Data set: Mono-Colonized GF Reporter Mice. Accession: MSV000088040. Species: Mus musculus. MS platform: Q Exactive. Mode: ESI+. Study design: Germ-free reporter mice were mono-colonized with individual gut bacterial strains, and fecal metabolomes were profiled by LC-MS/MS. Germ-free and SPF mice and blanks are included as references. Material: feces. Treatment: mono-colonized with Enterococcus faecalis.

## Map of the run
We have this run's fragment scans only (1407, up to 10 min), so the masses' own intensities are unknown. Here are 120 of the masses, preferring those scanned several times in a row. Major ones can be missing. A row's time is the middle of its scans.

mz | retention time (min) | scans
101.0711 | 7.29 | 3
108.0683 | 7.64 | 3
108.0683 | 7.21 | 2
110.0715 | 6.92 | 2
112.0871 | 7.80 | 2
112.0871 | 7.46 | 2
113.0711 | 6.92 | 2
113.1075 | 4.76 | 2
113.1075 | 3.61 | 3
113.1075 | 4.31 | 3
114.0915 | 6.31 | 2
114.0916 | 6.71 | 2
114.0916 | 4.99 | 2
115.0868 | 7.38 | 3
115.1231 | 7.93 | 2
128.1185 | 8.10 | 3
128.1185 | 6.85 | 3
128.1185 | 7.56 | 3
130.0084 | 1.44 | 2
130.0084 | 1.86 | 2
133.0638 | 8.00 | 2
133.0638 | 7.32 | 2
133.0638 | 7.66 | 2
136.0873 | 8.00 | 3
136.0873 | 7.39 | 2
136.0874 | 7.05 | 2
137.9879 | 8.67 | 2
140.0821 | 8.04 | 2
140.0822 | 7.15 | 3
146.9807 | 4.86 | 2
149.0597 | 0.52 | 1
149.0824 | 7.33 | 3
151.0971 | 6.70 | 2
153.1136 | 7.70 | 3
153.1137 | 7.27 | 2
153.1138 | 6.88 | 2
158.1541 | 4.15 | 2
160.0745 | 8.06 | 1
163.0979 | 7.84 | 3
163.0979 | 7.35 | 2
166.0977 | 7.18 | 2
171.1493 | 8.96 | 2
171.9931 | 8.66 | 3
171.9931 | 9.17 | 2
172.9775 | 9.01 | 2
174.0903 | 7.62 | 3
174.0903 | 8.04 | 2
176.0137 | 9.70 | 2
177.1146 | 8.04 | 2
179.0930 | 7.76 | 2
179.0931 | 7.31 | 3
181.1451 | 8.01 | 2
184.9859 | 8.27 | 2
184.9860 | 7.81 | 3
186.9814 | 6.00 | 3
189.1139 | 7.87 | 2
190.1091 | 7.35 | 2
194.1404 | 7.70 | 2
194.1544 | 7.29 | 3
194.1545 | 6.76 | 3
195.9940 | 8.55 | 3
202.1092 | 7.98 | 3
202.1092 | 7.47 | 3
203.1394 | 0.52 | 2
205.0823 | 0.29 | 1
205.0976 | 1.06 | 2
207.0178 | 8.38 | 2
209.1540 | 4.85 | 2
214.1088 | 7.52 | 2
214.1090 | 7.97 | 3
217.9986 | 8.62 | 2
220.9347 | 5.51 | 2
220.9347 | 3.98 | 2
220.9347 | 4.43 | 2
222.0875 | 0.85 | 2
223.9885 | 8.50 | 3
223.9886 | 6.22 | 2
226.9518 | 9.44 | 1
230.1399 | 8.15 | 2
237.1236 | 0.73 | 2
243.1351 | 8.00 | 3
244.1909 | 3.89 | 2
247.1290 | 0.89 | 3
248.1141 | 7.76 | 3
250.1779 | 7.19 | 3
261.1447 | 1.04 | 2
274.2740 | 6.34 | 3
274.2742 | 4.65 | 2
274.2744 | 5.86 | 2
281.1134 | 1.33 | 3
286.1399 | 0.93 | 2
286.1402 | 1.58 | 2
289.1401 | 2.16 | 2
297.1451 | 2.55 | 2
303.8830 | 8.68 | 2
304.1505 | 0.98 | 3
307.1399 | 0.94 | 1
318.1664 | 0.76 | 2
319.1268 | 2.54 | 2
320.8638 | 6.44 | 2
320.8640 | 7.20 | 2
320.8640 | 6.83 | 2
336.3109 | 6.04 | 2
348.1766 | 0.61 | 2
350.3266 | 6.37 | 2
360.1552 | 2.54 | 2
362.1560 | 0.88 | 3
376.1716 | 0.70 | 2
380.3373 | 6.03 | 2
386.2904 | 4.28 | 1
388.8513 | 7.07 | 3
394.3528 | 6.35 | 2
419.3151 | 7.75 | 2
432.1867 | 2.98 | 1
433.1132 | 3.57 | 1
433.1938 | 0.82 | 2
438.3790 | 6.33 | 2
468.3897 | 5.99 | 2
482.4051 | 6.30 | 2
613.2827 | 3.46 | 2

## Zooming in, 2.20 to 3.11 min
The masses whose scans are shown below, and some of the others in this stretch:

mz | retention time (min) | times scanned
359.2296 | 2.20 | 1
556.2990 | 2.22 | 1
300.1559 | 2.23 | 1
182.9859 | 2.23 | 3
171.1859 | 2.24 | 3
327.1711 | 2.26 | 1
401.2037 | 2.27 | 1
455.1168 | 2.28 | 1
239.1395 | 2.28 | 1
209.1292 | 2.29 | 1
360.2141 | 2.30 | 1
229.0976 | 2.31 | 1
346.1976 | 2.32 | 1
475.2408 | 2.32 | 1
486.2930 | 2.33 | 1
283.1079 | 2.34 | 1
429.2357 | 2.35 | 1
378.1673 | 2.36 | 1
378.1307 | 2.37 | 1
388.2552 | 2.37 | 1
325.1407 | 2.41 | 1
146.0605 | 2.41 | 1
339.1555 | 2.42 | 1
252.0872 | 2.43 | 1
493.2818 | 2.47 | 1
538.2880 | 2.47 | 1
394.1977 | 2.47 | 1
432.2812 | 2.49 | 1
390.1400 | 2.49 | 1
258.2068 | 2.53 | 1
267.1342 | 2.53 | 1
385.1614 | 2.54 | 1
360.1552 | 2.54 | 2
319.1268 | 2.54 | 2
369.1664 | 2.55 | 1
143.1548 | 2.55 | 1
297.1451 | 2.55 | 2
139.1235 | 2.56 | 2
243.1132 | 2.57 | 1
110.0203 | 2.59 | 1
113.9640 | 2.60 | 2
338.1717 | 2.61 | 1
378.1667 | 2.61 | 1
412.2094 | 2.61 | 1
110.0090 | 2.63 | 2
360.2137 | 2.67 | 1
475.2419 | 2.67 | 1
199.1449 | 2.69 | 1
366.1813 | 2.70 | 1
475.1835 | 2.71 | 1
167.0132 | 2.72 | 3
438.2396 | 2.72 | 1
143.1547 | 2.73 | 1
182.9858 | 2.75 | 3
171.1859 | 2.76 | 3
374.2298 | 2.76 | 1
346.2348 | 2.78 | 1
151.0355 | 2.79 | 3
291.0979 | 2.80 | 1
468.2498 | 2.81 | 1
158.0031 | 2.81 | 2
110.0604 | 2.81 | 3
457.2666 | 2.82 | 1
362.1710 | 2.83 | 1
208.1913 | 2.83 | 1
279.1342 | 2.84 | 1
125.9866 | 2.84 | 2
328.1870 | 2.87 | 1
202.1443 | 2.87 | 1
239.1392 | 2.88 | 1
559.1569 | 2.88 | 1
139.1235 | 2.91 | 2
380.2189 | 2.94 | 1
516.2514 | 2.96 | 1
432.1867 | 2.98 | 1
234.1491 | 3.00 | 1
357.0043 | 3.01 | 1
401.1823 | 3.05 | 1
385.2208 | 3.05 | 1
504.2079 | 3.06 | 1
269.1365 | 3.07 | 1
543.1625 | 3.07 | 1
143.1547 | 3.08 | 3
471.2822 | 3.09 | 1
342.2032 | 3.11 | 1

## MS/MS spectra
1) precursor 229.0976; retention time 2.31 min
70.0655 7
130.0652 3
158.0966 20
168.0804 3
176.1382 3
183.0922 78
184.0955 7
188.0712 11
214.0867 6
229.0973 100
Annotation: [M+H]+ of C13H12N2O2; best candidate, uncertain: CC1=NC(C(=O)O)Cc2c1[nH]c1ccccc21. (p = 0.55).
Fragment ions: 70.0655 C4H8N+; 158.0966 C11H12N+ (loss of C2HNO2); 168.0804 C12H10N+ (loss of CH3NO2); 183.0922 C12H11N2+ (loss of CH2O2); 188.0712 C11H10NO2+ (loss of C2H3N); 229.0973 C13H13N2O2+ (precursor)
Structure candidates for C13H12N2O2 [M+H]+, most likely first: CC1=NC(C(=O)O)Cc2c1[nH]c1ccccc21 0.55; other 0.45

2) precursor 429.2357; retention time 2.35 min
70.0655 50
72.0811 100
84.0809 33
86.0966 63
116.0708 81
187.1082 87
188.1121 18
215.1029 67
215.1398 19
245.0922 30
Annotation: Ion C19H33N4O7+, likely [M+H]+ of C19H32N4O7; structure open. (p = 0.89).
Fragment ions: 70.0655 C4H8N+; 72.0811 C4H10N+; 84.0809 C5H10N+; 86.0966 C5H12N+; 116.0708 C5H10NO2+; 187.1082 C8H15N2O3+; 215.1029 C9H15N2O4+; 215.1398 C10H19N2O3+

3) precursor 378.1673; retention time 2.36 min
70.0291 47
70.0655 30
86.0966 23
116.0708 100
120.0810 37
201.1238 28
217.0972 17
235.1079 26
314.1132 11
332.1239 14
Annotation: Tentatively Asp-Phe-Pro, NC(CC(=O)O)C(=O)NC(Cc1ccccc1)C(=O)N1CCCC1C(=O)O or a related isomer (C18H23N3O6, [M+H]+). (p = 0.67).
Fragment ions: 70.0291 C3H4NO+; 70.0655 C4H8N+; 86.0966 C5H12N+; 116.0708 C5H10NO2+; 120.0810 C8H10N+; 201.1238 C9H17N2O3+; 217.0972 C12H13N2O2+; 235.1079 C12H15N2O3+; 314.1132 C16H16N3O4+; 332.1239 C16H18N3O5+ (loss of C2H6O)

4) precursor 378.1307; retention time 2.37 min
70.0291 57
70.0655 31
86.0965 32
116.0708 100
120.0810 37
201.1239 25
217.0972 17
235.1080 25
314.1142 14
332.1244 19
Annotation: Ion C17H20N3O7+, likely [M+H]+ of C17H19N3O7; structure open. A better scan would help confirm this. (p = 0.70).
Fragment ions: 70.0291 C3H4NO+; 70.0655 C4H8N+; 86.0965 C5H12N+; 116.0708 C5H10NO2+; 120.0810 C8H10N+; 217.0972 C12H13N2O2+; 235.1080 C12H15N2O3+; 314.1142 C16H16N3O4+ (loss of CH2O2 + H2O); 332.1244 C16H18N3O5+ (loss of CH2O2)
Structure candidates for C17H19N3O7 [M+H]+, most likely first: O=C(O)CC(NC(=O)CC1NC(=O)C(Cc2ccccc2)NC1=O)C(=O)O 0.12; O=C(O)CC1NC(=O)C(CC(=O)O)NC(=O)C(Cc2ccccc2)NC1=O (in silico) 0.03; other 0.85

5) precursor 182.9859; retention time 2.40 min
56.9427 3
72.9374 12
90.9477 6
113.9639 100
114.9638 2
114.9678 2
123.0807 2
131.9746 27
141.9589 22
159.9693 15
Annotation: Likely inorganic or metal-containing ion. (p = 0.80)

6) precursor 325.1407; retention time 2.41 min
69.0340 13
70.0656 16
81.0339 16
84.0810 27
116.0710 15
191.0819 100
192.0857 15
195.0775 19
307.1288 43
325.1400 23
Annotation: Likely Quinoxalinedione + 2Methyl +, Cc1cc2[nH]c(=O)c(=O)n(CC(O)C(O)C(O)CO)c2cc1C (C15H20N2O6, [M+H]+). (p = 0.72).
Fragment ions: 69.0340 C4H5O+; 70.0656 C4H8N+; 81.0339 C5H5O+; 84.0810 C5H10N+; 116.0710 C5H10NO2+; 191.0819 C10H11N2O2+ from *n1c(=O)c(=O)[nH]c2cc(C)c(C)cc21; 195.0775 C9H11N2O3+; 307.1288 C15H19N2O5+ (loss of H2O); 325.1400 C15H21N2O6+ (precursor)
Structure candidates for C15H20N2O6 [M+H]+, most likely first: Quinoxalinedione + 2Methyl +, Cc1cc2[nH]c(=O)c(=O)n(CC(O)C(O)C(O)CO)c2cc1C 0.72; other 0.28

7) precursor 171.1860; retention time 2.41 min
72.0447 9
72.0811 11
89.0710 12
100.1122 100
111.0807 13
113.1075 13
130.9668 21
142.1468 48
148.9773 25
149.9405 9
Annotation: Ion C10H23N2+, likely [M+H]+ of C10H22N2; structure open. (p = 0.86).
Fragment ions: 72.0811 C4H10N+ (loss of C6H13N); 100.1122 C6H14N+ (loss of C4H9N); 113.1075 C6H13N2+ (loss of C4H10)
Structure candidates for C10H22N2 [M+H]+, most likely first: N,N,N',N'-tetraethylethene-1,2-diamine, CCN(C=CN(CC)CC)CC 0.17; other 0.83

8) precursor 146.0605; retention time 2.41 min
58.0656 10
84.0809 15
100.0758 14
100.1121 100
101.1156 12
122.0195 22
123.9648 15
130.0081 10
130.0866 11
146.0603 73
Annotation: Ion formula C9H8NO+; adduct and structure open. A better scan would help confirm this. Some main peaks are unassigned, so the spectrum may be mixed.

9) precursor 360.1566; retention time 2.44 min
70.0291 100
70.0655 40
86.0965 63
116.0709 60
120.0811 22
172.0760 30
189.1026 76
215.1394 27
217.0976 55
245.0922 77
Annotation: Tentative composition C18H22N3O5+. Another ion of the same compound would help confirm this. (p = 0.76).
Fragment ions: 70.0291 C3H4NO+; 70.0655 C4H8N+; 86.0965 C5H12N+; 116.0709 C5H10NO2+; 120.0811 C8H10N+; 172.0760 C11H10NO+; 189.1026 C11H13N2O+; 217.0976 C12H13N2O2+; 245.0922 C13H13N2O3+

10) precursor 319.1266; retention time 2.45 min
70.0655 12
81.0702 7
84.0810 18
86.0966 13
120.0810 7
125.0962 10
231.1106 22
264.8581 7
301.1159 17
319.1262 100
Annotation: Tentative composition C14H20N2NaO5+. (p = 0.73).
Fragment ions: 70.0655 C4H8N+; 81.0702 C6H9+; 84.0810 C5H10N+; 86.0966 C5H12N+; 120.0810 C8H10N+; 125.0962 C8H13O+; 231.1106 C11H16N2NaO2+ (loss of C3H4O3); 301.1159 C14H18N2NaO4+ (loss of H2O); 319.1262 C14H20N2NaO5+ (precursor)

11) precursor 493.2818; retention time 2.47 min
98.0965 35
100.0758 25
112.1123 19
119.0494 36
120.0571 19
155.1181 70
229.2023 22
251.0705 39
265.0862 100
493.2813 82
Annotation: Tentatively O=C1C2c3cc(ccc3OC2c2ccc(O)cc2)C2CC(O)=NCCCN1CCCCNCCCN2 or a related isomer (C28H36N4O4, [M+H]+). (p = 0.52).
Fragment ions: 98.0965 C6H12N+; 100.0758 C5H10NO+; 112.1123 C7H14N+; 119.0494 C8H7O+; 120.0571 C8H8O+•; 155.1181 C8H15N2O+; 229.2023 C11H25N4O+; 251.0705 C16H11O3+; 265.0862 C17H13O3+; 493.2813 C28H37N4O4+ (precursor)
Structure candidates for C28H36N4O4 [M+H]+, most likely first: O=C1C2c3cc(ccc3OC2c2ccc(O)cc2)C2CC(O)=NCCCN1CCCCNCCCN2 0.37; O=C1CC2NCCCCNCCCN(CCCN1)C(=O)C1c3cc2ccc3OC1c1ccc(O)cc1 0.08; O=C1CC2NCCCNCCCCN(CCCN1)C(=O)C=Cc1ccc(O)c(c1)Oc1ccc2cc1 0.08; O=C1CC2NCCCNCCCCN(CCCN1)C(=O)C1c3c(cccc32)OC1c1ccc(O)cc1 0.06; other 0.41

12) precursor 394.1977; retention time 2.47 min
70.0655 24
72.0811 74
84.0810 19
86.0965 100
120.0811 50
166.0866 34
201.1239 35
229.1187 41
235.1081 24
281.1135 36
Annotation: Tentatively Val-Glu-Phe, CC(C)C(N)C(=O)NC(CCC(=O)O)C(=O)NC(Cc1ccccc1)C(=O)O or a related isomer (C19H27N3O6, [M+H]+). (p = 0.67).
Fragment ions: 70.0655 C4H8N+; 72.0811 C4H10N+; 84.0810 C5H10N+; 86.0965 C5H12N+; 120.0811 C8H10N+; 166.0866 C9H12NO2+; 201.1239 C9H17N2O3+; 229.1187 C10H17N2O4+; 235.1081 C12H15N2O3+; 281.1135 C13H17N2O5+

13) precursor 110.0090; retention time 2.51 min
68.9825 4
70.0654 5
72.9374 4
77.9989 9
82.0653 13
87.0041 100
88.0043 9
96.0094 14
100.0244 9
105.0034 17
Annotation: Likely magnesium adduct ion: MgC3H4NO2+. (p = 0.94)

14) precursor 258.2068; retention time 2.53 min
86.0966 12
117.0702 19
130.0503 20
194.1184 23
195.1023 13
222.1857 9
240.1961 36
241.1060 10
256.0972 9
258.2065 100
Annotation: Tentative composition C14H28NO3+. (p = 0.72).
Fragment ions: 86.0966 C5H12N+; 117.0702 C9H9+; 130.0503 C5H8NO3+; 222.1857 C14H24NO+ (loss of 2 H2O); 240.1961 C14H26NO2+ (loss of H2O); 258.2065 C14H28NO3+ (precursor)

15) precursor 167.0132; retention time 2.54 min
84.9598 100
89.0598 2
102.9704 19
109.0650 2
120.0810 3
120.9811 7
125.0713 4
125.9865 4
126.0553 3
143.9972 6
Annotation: Likely inorganic or metal-containing ion. (p = 0.80)

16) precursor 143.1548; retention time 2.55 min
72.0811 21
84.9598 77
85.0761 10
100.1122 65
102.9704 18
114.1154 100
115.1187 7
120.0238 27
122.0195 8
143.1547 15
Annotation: Ion C8H19N2+, likely [M+H]+ of C8H18N2; structure open. (p = 0.74).
Fragment ions: 72.0811 C4H10N+ (loss of C4H9N); 85.0761 C4H9N2+ (loss of C4H10); 100.1122 C6H14N+ (loss of C2H5N); 143.1547 C8H19N2+ (precursor)

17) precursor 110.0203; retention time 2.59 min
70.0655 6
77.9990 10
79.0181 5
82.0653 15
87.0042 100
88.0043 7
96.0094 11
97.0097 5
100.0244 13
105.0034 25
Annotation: Likely inorganic or metal-containing ion. (p = 0.91)

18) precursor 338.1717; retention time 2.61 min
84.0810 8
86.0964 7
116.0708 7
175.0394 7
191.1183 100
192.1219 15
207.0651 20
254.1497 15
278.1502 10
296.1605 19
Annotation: Tentative composition C16H24N3O5+. A better scan would help confirm this. (p = 0.88).
Fragment ions: 84.0810 C5H10N+; 86.0964 C5H12N+; 116.0708 C5H10NO2+; 175.0394 C10H7O3+; 191.1183 C11H15N2O+; 207.0651 C11H11O4+; 254.1497 C12H20N3O3+ (loss of C4H4O2); 278.1502 C14H20N3O3+ (loss of C2H4O2); 296.1605 C14H22N3O4+ (loss of C2H2O)

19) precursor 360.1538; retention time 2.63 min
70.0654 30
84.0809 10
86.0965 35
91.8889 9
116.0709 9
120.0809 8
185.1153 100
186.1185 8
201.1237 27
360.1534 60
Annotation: Tentative composition C16H23N3NaO5+. Another ion of the same compound would help confirm this. (p = 0.58).
Fragment ions: 70.0654 C4H8N+; 84.0809 C5H10N+; 86.0965 C5H12N+; 116.0709 C5H10NO2+; 120.0809 C8H10N+; 185.1153 C8H18NaO3+; 201.1237 C9H17N2O3+; 360.1534 C16H23N3NaO5+ (precursor)

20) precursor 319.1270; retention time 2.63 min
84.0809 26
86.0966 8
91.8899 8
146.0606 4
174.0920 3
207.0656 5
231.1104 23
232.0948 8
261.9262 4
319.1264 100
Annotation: Tentative composition C14H20N2NaO5+. (p = 0.72).
Fragment ions: 84.0809 C5H10N+; 86.0966 C5H12N+; 146.0606 C9H8NO+; 174.0920 C11H12NO+; 207.0656 C11H11O4+; 231.1104 C11H16N2NaO2+ (loss of C3H4O3); 232.0948 C11H15NNaO3+ (loss of C3H5NO2); 319.1264 C14H20N2NaO5+ (precursor)

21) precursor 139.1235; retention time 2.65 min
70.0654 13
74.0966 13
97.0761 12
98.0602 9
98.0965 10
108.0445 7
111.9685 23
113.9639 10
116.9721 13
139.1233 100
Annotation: Tentative composition C8H15N2+. This spectrum alone may not be enough to confirm it.

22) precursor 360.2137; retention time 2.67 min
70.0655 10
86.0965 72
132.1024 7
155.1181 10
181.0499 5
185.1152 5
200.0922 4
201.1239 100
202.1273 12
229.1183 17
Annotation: Tentatively Asp-Ile-Ile, CCC(C)C(NC(=O)C(NC(=O)C(N)CC(=O)O)C(C)CC)C(=O)O or a related isomer (C16H29N3O6, [M+H]+). (p = 0.51).
Fragment ions: 70.0655 C4H8N+; 86.0965 C5H12N+; 132.1024 C6H14NO2+; 155.1181 C8H15N2O+; 181.0499 C9H9O4+; 200.0922 C9H14NO4+; 201.1239 C9H17N2O3+; 229.1183 C10H17N2O4+

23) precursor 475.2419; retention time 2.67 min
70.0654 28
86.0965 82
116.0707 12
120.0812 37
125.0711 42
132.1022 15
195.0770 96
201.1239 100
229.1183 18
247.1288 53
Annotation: Ion C20H35N4O9+, likely [M+H]+ of C20H34N4O9; structure open. (p = 0.91). Class: Polypeptides. A better scan would help confirm this.
Fragment ions: 70.0654 C4H8N+; 86.0965 C5H12N+; 116.0707 C5H10NO2+; 120.0812 C8H10N+; 125.0711 C6H9N2O+; 132.1022 C6H14NO2+; 195.0770 C9H11N2O3+; 201.1239 C9H17N2O3+; 229.1183 C10H17N2O4+; 247.1288 C10H19N2O5+

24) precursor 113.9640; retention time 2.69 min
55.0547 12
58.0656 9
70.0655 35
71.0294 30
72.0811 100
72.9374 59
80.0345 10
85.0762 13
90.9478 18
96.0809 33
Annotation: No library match. No confident formula.

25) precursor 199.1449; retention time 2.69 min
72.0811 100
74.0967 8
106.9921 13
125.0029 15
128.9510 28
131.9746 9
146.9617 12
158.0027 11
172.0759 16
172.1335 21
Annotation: Tentative composition C10H19N2O2+. (p = 0.51).
Fragment ions: 72.0811 C4H10N+; 74.0967 C4H12N+; 172.1335 C9H18NO2+ (loss of HCN)

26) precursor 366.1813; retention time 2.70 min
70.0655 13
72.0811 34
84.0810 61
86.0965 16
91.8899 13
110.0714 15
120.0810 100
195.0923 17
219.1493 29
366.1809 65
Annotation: Ion C21H24N3O3+, likely [M+H]+ of C21H23N3O3; structure open. A better scan would help confirm this. (p = 0.79).
Fragment ions: 70.0655 C4H8N+; 72.0811 C4H10N+; 84.0810 C5H10N+; 86.0965 C5H12N+; 110.0714 C5H8N3+; 120.0810 C8H10N+; 195.0923 C13H11N2+; 219.1493 C13H19N2O+; 366.1809 C21H24N3O3+ (precursor)
Structure candidates for C21H23N3O3 [M+H]+, most likely first: CC(=O)NC(CCCCNc1c2ccccc2nc2ccccc12)C(=O)O (in silico) 0.14; other 0.86

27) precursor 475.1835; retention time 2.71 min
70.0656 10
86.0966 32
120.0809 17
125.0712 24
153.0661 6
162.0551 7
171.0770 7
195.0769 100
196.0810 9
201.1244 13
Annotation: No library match. No confident formula. Small ions: 120.0809 C8H10N+, 86.0966 C5H12N+, 70.0656 C4H8N+. Often a marker: 120.0809 (phenylalanine immonium), 86.0966 (leucine or isoleucine immonium); isomers are possible.

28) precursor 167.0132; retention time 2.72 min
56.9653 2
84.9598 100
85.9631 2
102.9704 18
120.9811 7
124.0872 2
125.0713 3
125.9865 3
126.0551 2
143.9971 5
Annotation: Likely inorganic or metal-containing ion. (p = 0.80)

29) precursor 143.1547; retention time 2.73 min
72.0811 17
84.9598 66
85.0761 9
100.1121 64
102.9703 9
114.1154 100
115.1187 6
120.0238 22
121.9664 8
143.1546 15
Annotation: Ion C8H19N2+, likely [M+H]+ of C8H18N2; structure open. (p = 0.74).
Fragment ions: 72.0811 C4H10N+ (loss of C4H9N); 85.0761 C4H9N2+ (loss of C4H10); 100.1121 C6H14N+ (loss of C2H5N); 143.1546 C8H19N2+ (precursor)

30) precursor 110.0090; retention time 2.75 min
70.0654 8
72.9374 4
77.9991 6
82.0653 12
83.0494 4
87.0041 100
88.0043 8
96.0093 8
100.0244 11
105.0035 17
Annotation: Likely magnesium adduct ion: MgC3H4NO2+. (p = 0.94)

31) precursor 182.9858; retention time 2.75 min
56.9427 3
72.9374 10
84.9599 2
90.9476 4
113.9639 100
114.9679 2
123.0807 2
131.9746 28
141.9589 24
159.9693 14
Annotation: Likely inorganic or metal-containing ion. (p = 0.80)

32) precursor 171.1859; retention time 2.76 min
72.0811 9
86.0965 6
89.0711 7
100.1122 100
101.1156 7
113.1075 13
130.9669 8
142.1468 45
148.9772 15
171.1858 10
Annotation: Ion C10H23N2+, likely [M+H]+ of C10H22N2; structure open. (p = 0.89).
Fragment ions: 72.0811 C4H10N+ (loss of C6H13N); 86.0965 C5H12N+ (loss of C5H11N); 100.1122 C6H14N+ (loss of C4H9N); 113.1075 C6H13N2+ (loss of C4H10); 171.1858 C10H23N2+ (precursor)
Structure candidates for C10H22N2 [M+H]+, most likely first: N,N,N',N'-tetraethylethene-1,2-diamine, CCN(C=CN(CC)CC)CC 0.17; other 0.83

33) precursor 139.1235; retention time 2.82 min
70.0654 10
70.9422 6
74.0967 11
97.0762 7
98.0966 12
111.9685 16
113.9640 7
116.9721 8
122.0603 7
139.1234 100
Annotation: Tentative composition C8H15N2+. This spectrum alone may not be enough to confirm it.

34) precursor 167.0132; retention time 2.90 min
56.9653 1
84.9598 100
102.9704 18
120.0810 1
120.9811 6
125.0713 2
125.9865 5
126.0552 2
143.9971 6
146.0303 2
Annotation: Likely inorganic or metal-containing ion. (p = 0.80)

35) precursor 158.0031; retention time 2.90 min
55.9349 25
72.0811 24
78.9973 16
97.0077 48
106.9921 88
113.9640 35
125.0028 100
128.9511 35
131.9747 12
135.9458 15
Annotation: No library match. No confident formula.

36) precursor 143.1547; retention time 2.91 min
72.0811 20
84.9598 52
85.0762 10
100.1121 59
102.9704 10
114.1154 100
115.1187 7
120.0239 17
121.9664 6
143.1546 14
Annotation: Ion C8H19N2+, likely [M+H]+ of C8H18N2; structure open. (p = 0.74).
Fragment ions: 72.0811 C4H10N+ (loss of C4H9N); 85.0762 C4H9N2+ (loss of C4H10); 100.1121 C6H14N+ (loss of C2H5N); 143.1546 C8H19N2+ (precursor)

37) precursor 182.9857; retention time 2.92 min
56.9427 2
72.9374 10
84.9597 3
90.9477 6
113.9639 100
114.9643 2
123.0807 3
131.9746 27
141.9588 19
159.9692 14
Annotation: Likely inorganic or metal-containing ion. (p = 0.80)

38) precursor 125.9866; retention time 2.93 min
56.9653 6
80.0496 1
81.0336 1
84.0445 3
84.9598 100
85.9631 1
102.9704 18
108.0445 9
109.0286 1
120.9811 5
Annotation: Likely calcium adduct ion: CaC3H4NO2+. (p = 0.65)

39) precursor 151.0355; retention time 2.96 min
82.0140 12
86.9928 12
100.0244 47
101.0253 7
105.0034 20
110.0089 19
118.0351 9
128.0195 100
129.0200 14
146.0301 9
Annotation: Likely magnesium adduct ion: MgC5H7N2O2+. (p = 0.79)

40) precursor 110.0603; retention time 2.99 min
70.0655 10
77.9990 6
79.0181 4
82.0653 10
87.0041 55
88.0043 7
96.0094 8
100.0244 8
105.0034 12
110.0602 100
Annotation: Tentative composition C6H8NO+. This spectrum alone may not be enough to confirm it.

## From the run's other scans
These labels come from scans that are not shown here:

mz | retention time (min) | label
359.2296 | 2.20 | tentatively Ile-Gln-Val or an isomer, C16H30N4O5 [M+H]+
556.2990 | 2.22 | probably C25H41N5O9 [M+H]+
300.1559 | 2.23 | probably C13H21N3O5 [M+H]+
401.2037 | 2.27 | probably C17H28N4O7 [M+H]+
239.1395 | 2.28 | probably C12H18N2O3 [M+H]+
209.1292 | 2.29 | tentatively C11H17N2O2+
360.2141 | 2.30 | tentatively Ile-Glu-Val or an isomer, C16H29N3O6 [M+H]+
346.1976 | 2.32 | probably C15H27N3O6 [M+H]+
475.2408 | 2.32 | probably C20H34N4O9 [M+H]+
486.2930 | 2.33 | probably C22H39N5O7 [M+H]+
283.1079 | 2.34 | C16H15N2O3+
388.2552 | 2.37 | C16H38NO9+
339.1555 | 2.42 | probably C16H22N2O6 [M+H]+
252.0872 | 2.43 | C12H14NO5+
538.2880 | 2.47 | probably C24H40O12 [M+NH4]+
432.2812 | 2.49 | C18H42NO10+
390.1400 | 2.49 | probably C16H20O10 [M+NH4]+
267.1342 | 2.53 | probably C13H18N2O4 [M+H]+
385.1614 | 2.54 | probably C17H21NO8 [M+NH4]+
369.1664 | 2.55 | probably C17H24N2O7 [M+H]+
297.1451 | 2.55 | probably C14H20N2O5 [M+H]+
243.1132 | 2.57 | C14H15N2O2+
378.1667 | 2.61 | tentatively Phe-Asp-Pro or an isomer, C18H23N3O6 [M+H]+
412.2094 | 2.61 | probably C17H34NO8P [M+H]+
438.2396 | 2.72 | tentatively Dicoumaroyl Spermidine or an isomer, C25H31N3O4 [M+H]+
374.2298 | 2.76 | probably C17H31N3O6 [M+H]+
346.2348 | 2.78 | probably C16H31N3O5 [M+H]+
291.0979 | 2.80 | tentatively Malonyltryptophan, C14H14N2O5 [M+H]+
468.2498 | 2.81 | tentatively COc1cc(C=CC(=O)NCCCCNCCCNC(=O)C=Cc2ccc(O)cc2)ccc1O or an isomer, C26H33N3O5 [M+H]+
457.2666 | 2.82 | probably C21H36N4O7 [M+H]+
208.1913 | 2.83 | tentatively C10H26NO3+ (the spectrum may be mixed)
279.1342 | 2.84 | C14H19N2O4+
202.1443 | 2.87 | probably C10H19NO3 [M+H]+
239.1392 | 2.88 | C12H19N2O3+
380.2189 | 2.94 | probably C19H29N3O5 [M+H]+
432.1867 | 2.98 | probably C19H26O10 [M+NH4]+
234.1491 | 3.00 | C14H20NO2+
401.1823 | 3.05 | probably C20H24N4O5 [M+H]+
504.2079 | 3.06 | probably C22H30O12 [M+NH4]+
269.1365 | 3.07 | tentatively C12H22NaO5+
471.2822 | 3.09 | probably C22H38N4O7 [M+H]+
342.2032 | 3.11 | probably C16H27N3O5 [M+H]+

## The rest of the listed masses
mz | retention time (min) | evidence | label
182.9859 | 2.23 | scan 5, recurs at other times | probably an inorganic or metal-containing ion (perhaps background, or a peak's tail)
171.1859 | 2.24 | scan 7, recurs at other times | probably C10H22N2 [M+H]+ (perhaps background, or a peak's tail)
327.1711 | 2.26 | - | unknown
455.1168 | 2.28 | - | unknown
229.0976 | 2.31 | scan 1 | tentatively CC1=NC(C(=O)O)Cc2c1[nH]c1ccccc21, C13H12N2O2 [M+H]+
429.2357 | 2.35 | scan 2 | probably C19H32N4O7 [M+H]+
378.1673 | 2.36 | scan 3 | tentatively Asp-Phe-Pro or an isomer, C18H23N3O6 [M+H]+
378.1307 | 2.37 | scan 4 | probably C17H19N3O7 [M+H]+
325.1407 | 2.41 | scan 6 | likely Quinoxalinedione + 2Methyl +, C15H20N2O6 [M+H]+
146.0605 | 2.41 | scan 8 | probably C9H8NO+ (the spectrum may be mixed)
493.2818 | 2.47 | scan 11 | tentatively O=C1C2c3cc(ccc3OC2c2ccc(O)cc2)C2CC(O)=NCCCN1CCCCNCCCN2 or an isomer, C28H36N4O4 [M+H]+
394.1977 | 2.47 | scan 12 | tentatively Val-Glu-Phe or an isomer, C19H27N3O6 [M+H]+
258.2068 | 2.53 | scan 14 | tentatively C14H28NO3+
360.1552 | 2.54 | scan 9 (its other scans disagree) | tentatively C18H22N3O5+
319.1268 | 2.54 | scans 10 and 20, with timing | probably [M+Na]+ of the molecule that gives 297.1451 (C14H20N2O5)
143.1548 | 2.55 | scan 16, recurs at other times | probably C8H18N2 [M+H]+ (perhaps background, or a peak's tail)
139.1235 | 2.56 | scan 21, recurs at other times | tentatively C8H15N2+ (perhaps background, or a peak's tail)
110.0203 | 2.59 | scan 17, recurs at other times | probably an inorganic or metal-containing ion (perhaps background, or a peak's tail)
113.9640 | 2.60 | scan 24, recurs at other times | unknown (perhaps background, or a peak's tail)
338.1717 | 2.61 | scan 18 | tentatively C16H24N3O5+
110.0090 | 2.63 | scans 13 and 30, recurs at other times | probably a magnesium adduct ion (perhaps background, or a peak's tail)
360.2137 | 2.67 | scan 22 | tentatively Asp-Ile-Ile or an isomer, C16H29N3O6 [M+H]+
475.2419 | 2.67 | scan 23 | probably C20H34N4O9 [M+H]+
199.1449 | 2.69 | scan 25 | tentatively C10H19N2O2+
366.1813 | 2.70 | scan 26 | probably C21H23N3O3 [M+H]+
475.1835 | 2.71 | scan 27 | unknown
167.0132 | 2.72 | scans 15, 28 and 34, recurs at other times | probably an inorganic or metal-containing ion (perhaps background, or a peak's tail)
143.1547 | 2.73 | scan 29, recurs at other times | probably C8H18N2 [M+H]+ (perhaps background, or a peak's tail)
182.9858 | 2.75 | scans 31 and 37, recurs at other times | probably an inorganic or metal-containing ion (perhaps background, or a peak's tail)
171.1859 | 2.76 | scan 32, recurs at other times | probably C10H22N2 [M+H]+ (perhaps background, or a peak's tail)
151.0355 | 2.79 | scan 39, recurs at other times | probably a magnesium adduct ion (perhaps background, or a peak's tail)
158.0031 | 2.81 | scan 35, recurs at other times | unknown (perhaps background, or a peak's tail)
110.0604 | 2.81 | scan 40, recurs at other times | tentatively C6H8NO+ (perhaps background, or a peak's tail)
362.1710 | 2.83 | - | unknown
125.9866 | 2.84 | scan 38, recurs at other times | probably a calcium adduct ion (perhaps background, or a peak's tail)
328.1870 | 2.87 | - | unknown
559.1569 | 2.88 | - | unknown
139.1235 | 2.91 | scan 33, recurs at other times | tentatively C8H15N2+ (perhaps background, or a peak's tail)
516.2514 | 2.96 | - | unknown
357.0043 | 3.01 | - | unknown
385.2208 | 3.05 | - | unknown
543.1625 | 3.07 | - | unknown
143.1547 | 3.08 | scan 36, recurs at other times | probably C8H18N2 [M+H]+ (perhaps background, or a peak's tail)

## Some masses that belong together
- At 2.55 min, 2 masses probably come from one molecule, C14H20N2O5: 297.1451 [M+H]+ and 319.1268 [M+Na]+.